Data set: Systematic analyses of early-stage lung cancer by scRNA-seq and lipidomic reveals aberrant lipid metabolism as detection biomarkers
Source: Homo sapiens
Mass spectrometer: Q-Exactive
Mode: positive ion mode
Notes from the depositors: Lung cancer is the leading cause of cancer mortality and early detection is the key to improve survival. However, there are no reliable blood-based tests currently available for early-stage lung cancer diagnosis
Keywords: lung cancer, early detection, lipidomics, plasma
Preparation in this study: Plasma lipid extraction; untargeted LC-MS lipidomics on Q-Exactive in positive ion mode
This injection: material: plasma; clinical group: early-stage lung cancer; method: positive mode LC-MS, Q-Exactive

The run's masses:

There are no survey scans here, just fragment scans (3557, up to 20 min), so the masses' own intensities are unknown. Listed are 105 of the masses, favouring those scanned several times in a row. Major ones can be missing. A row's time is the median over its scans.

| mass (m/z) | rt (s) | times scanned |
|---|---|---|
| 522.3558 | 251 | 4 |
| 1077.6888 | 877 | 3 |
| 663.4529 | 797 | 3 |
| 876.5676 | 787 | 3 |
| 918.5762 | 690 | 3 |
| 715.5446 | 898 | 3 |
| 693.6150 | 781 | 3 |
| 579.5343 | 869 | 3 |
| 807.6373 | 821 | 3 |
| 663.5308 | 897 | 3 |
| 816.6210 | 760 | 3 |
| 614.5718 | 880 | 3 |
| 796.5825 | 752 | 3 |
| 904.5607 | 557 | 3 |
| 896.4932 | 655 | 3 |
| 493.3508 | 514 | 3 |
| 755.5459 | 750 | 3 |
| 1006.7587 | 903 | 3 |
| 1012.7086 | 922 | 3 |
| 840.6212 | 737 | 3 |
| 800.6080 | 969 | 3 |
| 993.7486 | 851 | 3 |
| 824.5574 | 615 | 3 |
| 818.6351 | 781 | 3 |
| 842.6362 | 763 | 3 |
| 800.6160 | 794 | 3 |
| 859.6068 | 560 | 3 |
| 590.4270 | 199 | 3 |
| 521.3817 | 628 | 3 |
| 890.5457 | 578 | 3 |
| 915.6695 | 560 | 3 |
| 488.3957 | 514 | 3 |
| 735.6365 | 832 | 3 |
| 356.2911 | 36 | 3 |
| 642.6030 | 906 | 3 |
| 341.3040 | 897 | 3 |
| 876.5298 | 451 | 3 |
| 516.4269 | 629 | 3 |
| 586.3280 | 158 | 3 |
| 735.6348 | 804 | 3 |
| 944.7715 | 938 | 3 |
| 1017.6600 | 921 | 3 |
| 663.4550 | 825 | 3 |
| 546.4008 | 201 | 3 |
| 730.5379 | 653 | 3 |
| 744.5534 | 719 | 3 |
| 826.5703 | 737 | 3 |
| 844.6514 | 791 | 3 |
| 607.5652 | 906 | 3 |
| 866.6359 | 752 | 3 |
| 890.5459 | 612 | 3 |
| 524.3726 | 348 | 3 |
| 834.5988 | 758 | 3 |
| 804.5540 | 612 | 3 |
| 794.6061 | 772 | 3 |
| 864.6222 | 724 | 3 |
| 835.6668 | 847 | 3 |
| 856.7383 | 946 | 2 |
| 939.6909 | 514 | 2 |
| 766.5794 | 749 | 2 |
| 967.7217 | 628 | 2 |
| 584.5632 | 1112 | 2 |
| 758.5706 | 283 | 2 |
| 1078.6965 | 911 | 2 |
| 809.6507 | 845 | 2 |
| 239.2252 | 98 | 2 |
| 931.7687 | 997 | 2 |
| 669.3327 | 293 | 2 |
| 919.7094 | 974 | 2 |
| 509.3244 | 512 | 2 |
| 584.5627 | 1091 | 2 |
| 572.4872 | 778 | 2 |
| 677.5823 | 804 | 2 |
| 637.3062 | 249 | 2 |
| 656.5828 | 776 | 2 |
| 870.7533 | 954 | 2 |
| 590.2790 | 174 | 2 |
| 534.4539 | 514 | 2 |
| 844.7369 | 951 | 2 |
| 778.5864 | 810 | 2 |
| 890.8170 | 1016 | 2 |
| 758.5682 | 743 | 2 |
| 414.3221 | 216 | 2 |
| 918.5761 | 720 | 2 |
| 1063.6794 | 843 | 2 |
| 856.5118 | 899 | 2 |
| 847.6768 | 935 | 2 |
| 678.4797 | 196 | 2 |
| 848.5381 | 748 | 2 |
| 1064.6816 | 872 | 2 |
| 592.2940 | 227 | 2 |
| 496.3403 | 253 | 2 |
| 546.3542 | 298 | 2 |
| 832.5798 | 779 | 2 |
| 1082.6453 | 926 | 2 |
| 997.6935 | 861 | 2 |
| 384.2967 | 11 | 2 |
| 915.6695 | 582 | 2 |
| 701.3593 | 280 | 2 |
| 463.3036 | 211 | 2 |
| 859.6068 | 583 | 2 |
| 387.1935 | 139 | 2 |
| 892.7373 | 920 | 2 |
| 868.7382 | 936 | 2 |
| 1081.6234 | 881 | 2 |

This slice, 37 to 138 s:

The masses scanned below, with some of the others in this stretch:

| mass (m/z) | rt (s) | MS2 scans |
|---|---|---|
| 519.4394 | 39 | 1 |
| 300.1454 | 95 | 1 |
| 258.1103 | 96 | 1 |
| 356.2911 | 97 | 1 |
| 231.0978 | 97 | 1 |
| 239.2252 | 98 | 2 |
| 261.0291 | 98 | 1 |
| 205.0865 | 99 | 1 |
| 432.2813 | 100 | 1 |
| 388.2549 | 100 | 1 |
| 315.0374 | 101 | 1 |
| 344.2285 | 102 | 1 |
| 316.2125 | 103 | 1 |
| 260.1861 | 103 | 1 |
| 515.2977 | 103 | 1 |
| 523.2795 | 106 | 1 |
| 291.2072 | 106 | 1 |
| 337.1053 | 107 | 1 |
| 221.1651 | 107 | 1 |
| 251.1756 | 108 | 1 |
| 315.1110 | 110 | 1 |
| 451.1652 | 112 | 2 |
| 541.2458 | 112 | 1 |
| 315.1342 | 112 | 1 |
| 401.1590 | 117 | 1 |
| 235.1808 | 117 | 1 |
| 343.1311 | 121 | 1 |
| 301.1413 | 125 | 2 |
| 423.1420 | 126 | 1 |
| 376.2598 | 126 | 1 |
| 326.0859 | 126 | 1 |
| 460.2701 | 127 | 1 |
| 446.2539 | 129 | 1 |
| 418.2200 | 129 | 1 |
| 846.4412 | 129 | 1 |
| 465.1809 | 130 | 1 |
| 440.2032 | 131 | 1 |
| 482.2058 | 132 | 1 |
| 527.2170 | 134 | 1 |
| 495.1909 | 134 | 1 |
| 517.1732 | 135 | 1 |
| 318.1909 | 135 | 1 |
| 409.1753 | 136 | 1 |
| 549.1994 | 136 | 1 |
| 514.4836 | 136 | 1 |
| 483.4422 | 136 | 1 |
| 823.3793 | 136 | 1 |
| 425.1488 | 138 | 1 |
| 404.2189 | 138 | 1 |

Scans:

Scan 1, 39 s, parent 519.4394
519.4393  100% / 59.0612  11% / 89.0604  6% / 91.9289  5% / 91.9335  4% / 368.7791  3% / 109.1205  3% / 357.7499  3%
Ion formula C31H60NaO4+; adduct and structure open. Another ion of the same compound would help confirm this.

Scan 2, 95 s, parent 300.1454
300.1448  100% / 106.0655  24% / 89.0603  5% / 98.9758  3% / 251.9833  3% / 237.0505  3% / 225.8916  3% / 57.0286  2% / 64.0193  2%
Tentative formulas, best first: C14H22NO6+ 0.24; C14H23ClN3O2+ 0.20. Fragments with one fitting formula: 106.0655 C7H8N+, 89.0603 C4H9O2+, 64.0193 C4H2N+. Possible markers: 89.0603 (polyethylene glycol unit).

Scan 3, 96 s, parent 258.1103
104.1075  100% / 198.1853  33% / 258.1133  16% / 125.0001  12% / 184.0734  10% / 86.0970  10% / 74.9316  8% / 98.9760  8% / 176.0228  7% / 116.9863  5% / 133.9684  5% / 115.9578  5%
Ion formula C8H21NO6P+; adduct and structure open. Confidence 1.00.
Assigned peaks:
86.0970 C5H12N+
104.1075 C5H14NO+
125.0001 C2H6O4P+
184.0734 C5H15NO4P+ (C3H6O2 lost)
258.1133 C8H21NO6P+ precursor

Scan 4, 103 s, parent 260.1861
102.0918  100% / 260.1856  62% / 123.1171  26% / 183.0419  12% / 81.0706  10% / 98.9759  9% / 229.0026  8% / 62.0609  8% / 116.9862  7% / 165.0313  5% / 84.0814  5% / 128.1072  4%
Ion formula C13H26NO4+; adduct and structure open. Confidence 0.96.
Assigned peaks:
62.0609 C2H8NO+
81.0706 C6H9+
84.0814 C5H10N+
102.0918 C5H12NO+
123.1171 C9H15+
128.1072 C7H14NO+
260.1856 C13H26NO4+ precursor

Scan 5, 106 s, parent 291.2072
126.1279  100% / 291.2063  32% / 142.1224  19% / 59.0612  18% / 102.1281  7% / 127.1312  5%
Likely formula C17H26N2O2 ([M+H]+, ion C17H27N2O2+). Confidence 0.91.
Assigned peaks:
59.0612 C2H7N2+
102.1281 C6H16N+
126.1279 C8H16N+
142.1224 C8H16NO+
291.2063 C17H27N2O2+ precursor

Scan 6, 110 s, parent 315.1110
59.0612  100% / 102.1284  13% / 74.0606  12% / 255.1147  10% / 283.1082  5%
Fragments with one fitting formula: 102.1284 C6H16N+, 74.0606 C3H8NO+, 59.0612 C2H7N2+.

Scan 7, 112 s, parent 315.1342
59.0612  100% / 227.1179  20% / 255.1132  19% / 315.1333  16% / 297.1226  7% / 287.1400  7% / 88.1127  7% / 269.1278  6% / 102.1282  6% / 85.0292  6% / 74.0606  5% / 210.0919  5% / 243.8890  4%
Ion formula probably C17H19N2O4+. Confidence 0.72.
Possible structures for C17H18N2O4 [M+H]+ (probability):
C=CC1=C(C)C(=O)NC1=Cc1[nH]c(C=O)c(CCC(=O)O)c1C (0.06)
DMCM, CCc1c(C(=O)OC)ncc2[nH]c3cc(OC)c(OC)cc3c12 (0.05)
C=CC1=C(C)C(=Cc2[nH]c(C=O)c(CCC(=O)O)c2C)NC1=O (0.04)
none of these (0.85)
Assigned peaks:
59.0612 C2H7N2+
74.0606 C3H8NO+
85.0292 C4H5O2+
210.0919 C14H12NO+
227.1179 C14H15N2O+ (C3H4O3 lost)
255.1132 C15H15N2O2+ (C2H4O2 lost)
269.1278 C16H17N2O2+ (CH2O2 lost)
287.1400 C16H19N2O3+ (CO lost)
297.1226 C17H17N2O3+ (H2O lost)
315.1333 C17H19N2O4+ precursor

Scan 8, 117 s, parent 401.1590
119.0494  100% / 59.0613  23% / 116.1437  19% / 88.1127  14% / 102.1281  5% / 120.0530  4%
Likely formula C22H24O7 ([M+H]+, ion C22H25O7+). Confidence 0.91.
Possible structures for C22H24O7 [M+H]+ (probability):
Cc1ccc(C(=O)OCC2OC(O)C(C)(O)C2OC(=O)c2ccc(C)cc2)cc1 (0.28)
none of these (0.72)
Assigned peaks:
119.0494 C8H7O+

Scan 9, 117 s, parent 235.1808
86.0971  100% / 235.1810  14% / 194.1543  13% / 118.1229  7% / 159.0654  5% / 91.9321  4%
Likely formula C14H22N2O ([M+H]+, ion C14H23N2O+). Confidence 0.99.
Assigned peaks:
86.0971 C5H12N+
118.1229 C6H16NO+
194.1543 C12H20NO+ (C2H3N lost)
235.1810 C14H23N2O+ precursor

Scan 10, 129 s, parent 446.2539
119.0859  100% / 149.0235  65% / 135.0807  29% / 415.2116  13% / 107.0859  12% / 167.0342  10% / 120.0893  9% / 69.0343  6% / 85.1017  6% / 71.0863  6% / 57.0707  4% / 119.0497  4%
Likely formula C25H32O6 ([M+NH4]+, ion C25H36NO6+). A better scan would help confirm this. Confidence 0.82.
Possible structures for C25H32O6 [M+NH4]+ (probability):
Cc1ccc(C2OC(C(O)CO)C3OC(c4ccc(C)c(C)c4)OC(C)C3O2)cc1C (0.11)
Cc1ccc(C2OC3COC(c4ccc(C(C)C)cc4)OC3C(C(O)CO)O2)cc1C (0.07)
Cc1ccc(C2OCC3OC(c4ccc(C(C)C)cc4)OC(C(O)CO)C3O2)cc1C (0.04)
none of these (0.78)
Assigned peaks:
57.0707 C4H9+
69.0343 C4H5O+
71.0863 C5H11+
85.1017 C6H13+
107.0859 C8H11+
119.0497 C8H7O+
119.0859 C9H11+
135.0807 C9H11O+
149.0235 C8H5O3+
167.0342 C8H7O4+
415.2116 C24H31O6+ (CH5N lost)

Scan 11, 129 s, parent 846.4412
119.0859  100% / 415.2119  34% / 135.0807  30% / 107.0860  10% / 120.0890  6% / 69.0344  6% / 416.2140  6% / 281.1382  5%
Fragments with one fitting formula: 119.0859 C9H11+, 107.0860 C8H11+.

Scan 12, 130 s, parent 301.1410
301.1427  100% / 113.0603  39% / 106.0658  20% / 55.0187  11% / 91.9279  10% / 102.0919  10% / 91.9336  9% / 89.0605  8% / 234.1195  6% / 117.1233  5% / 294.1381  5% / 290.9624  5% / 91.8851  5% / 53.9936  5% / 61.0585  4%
Fragments with one fitting formula: 106.0658 C7H8N+, 89.0605 C4H9O2+, 55.0187 C3H3O+. Possible markers: 89.0605 (polyethylene glycol unit).

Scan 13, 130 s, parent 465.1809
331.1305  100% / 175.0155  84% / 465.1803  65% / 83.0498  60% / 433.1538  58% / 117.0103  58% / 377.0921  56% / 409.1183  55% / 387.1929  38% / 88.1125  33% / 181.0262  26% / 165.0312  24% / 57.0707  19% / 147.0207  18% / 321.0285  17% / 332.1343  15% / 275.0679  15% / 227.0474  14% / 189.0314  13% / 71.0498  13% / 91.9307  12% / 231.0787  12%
Ion formula probably C20H35O8P2+. Another ion of the same compound would help confirm this. Confidence 0.67.
Assigned peaks:
57.0707 C4H9+
71.0498 C4H7O+
83.0498 C5H7O+
147.0207 C5H8O3P+
165.0312 C5H10O4P+
175.0155 C6H8O4P+
181.0262 C5H10O5P+
189.0314 C7H10O4P+
227.0474 C10H12O4P+
231.0787 C10H16O4P+
321.0285 C11H15O7P2+
377.0921 C15H23O7P2+ (C5H12O lost)
409.1183 C16H27O8P2+ (C4H8 lost)
433.1538 C19H31O7P2+ (CH4O lost)
465.1803 C20H35O8P2+ precursor

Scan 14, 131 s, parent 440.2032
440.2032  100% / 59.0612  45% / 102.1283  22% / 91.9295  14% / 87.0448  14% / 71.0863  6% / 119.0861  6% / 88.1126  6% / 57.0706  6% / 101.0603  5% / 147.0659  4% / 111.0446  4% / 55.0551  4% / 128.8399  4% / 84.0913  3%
Fragments with one fitting formula: 119.0861 C9H11+, 102.1283 C6H16N+, 88.1126 C5H14N+, 87.0448 C4H7O2+, 71.0863 C5H11+, 59.0612 C2H7N2+, 57.0706 C4H9+, 55.0551 C4H7+.

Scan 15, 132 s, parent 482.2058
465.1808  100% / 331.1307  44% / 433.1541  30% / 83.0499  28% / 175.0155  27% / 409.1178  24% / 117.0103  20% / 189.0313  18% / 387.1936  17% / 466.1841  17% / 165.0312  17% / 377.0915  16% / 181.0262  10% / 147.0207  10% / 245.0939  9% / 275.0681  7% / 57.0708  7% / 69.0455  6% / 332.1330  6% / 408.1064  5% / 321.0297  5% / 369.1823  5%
Ion formula probably C20H38NO8P2+. Confidence 0.72.
Assigned peaks:
57.0708 C4H9+
83.0499 C5H7O+
147.0207 C5H8O3P+
165.0312 C5H10O4P+
175.0155 C6H8O4P+
181.0262 C5H10O5P+
189.0313 C7H10O4P+
245.0939 C11H18O4P+
369.1823 C19H30O5P+
409.1178 C16H27O8P2+ (C4H11N lost)
433.1541 C19H31O7P2+
465.1808 C20H35O8P2+ (NH3 lost)

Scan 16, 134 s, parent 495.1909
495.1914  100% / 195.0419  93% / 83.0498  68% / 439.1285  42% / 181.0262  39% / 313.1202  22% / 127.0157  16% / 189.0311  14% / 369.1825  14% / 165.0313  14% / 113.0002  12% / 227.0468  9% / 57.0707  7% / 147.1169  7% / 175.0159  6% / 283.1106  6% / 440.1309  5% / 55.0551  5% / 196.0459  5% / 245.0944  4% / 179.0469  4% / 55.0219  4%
Tentative formulas, best first: C21H37O9P2+ 0.27. Neutral losses: C4H8 to 439.1285. Fragments with one fitting formula: 57.0707 C4H9+, 55.0551 C4H7+.

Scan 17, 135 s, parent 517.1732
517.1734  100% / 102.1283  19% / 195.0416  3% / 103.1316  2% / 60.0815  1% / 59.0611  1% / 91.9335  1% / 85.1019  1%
Fragments with one fitting formula: 102.1283 C6H16N+, 60.0815 C3H10N+, 59.0611 C2H7N2+.

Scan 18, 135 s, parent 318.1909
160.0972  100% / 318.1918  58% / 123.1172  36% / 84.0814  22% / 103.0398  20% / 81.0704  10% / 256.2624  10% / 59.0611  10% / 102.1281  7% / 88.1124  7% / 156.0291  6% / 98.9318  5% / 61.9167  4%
Ion formula probably C15H28NO6+. A better scan would help confirm this. Confidence 0.72.
Assigned peaks:
81.0704 C6H9+
103.0398 C4H7O3+
123.1172 C9H15+
156.0291 C6H6NO4+
160.0972 C7H14NO3+
318.1918 C15H28NO6+ precursor

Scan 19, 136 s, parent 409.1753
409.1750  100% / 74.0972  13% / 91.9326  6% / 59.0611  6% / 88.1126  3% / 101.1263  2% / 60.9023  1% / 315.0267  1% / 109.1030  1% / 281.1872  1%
Fragments with one fitting formula: 88.1126 C5H14N+, 74.0972 C4H12N+, 59.0611 C2H7N2+.

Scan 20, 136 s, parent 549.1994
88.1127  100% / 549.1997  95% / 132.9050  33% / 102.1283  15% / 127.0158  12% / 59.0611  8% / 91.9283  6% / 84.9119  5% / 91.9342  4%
Ion formula probably C22H40NaO10P2+. Another ion of the same compound would help confirm this. Some main peaks are unassigned, so the spectrum may be mixed.

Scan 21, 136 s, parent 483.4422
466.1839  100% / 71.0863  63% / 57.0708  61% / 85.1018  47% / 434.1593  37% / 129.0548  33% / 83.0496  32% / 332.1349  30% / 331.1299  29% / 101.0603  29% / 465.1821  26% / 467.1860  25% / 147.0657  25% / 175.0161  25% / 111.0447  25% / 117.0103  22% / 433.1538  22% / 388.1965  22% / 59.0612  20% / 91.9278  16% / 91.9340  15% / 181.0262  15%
Ion formula probably C30H59O4+. Some main peaks are unassigned, so the spectrum may be mixed.

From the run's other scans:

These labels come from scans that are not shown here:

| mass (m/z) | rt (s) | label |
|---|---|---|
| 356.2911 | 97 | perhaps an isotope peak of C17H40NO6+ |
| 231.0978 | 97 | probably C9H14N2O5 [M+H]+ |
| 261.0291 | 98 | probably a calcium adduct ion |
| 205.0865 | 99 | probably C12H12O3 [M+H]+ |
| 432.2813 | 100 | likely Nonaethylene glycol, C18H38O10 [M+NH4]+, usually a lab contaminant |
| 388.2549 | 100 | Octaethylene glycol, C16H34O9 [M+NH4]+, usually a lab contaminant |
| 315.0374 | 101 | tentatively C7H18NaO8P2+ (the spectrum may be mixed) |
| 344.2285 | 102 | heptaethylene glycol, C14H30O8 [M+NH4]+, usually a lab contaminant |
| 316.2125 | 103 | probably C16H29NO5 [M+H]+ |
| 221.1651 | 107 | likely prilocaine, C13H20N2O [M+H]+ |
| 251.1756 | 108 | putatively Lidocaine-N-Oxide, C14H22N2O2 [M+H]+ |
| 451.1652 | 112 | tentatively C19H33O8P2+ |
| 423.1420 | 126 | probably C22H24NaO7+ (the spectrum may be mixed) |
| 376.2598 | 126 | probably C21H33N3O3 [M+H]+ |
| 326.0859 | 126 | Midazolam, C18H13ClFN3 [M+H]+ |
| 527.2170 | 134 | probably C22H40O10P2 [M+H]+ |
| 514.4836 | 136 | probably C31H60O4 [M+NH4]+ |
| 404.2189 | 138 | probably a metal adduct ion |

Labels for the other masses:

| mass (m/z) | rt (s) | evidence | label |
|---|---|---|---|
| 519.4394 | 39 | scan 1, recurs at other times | probably C31H60NaO4+ (perhaps background, or a peak's tail) |
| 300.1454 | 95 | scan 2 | not assigned |
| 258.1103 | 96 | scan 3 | C8H21NO6P+ |
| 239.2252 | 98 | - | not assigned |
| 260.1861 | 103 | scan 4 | C13H26NO4+ |
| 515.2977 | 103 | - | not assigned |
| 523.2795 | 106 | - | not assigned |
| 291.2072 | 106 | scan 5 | probably C17H26N2O2 [M+H]+ |
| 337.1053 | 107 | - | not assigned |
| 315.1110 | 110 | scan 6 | not assigned |
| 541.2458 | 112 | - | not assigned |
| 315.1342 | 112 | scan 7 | tentatively C17H19N2O4+ |
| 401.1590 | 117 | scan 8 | probably C22H24O7 [M+H]+ |
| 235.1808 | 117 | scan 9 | probably C14H22N2O [M+H]+ |
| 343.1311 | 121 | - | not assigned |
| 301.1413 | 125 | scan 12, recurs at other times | not assigned (perhaps background, or a peak's tail) |
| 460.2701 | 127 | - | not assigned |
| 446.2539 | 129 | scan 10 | probably C25H32O6 [M+NH4]+ |
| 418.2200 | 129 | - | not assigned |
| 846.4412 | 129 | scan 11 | not assigned |
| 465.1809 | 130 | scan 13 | tentatively C20H35O8P2+ |
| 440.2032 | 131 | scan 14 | not assigned |
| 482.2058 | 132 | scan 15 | tentatively C20H38NO8P2+ |
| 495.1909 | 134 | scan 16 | not assigned |
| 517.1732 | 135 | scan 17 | not assigned |
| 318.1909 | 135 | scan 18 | tentatively C15H28NO6+ |
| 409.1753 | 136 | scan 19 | not assigned |
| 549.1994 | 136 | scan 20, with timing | probably [M+Na]+ of the molecule that gives 527.2170 (C22H40O10P2) |
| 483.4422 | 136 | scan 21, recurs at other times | tentatively C30H59O4+ (the spectrum may be mixed) (perhaps background, or a peak's tail) |
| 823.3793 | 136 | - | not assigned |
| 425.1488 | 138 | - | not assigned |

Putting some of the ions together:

- At 134 s, 2 masses probably come from one molecule, C22H40O10P2: 527.2170 [M+H]+ and 549.1994 [M+Na]+.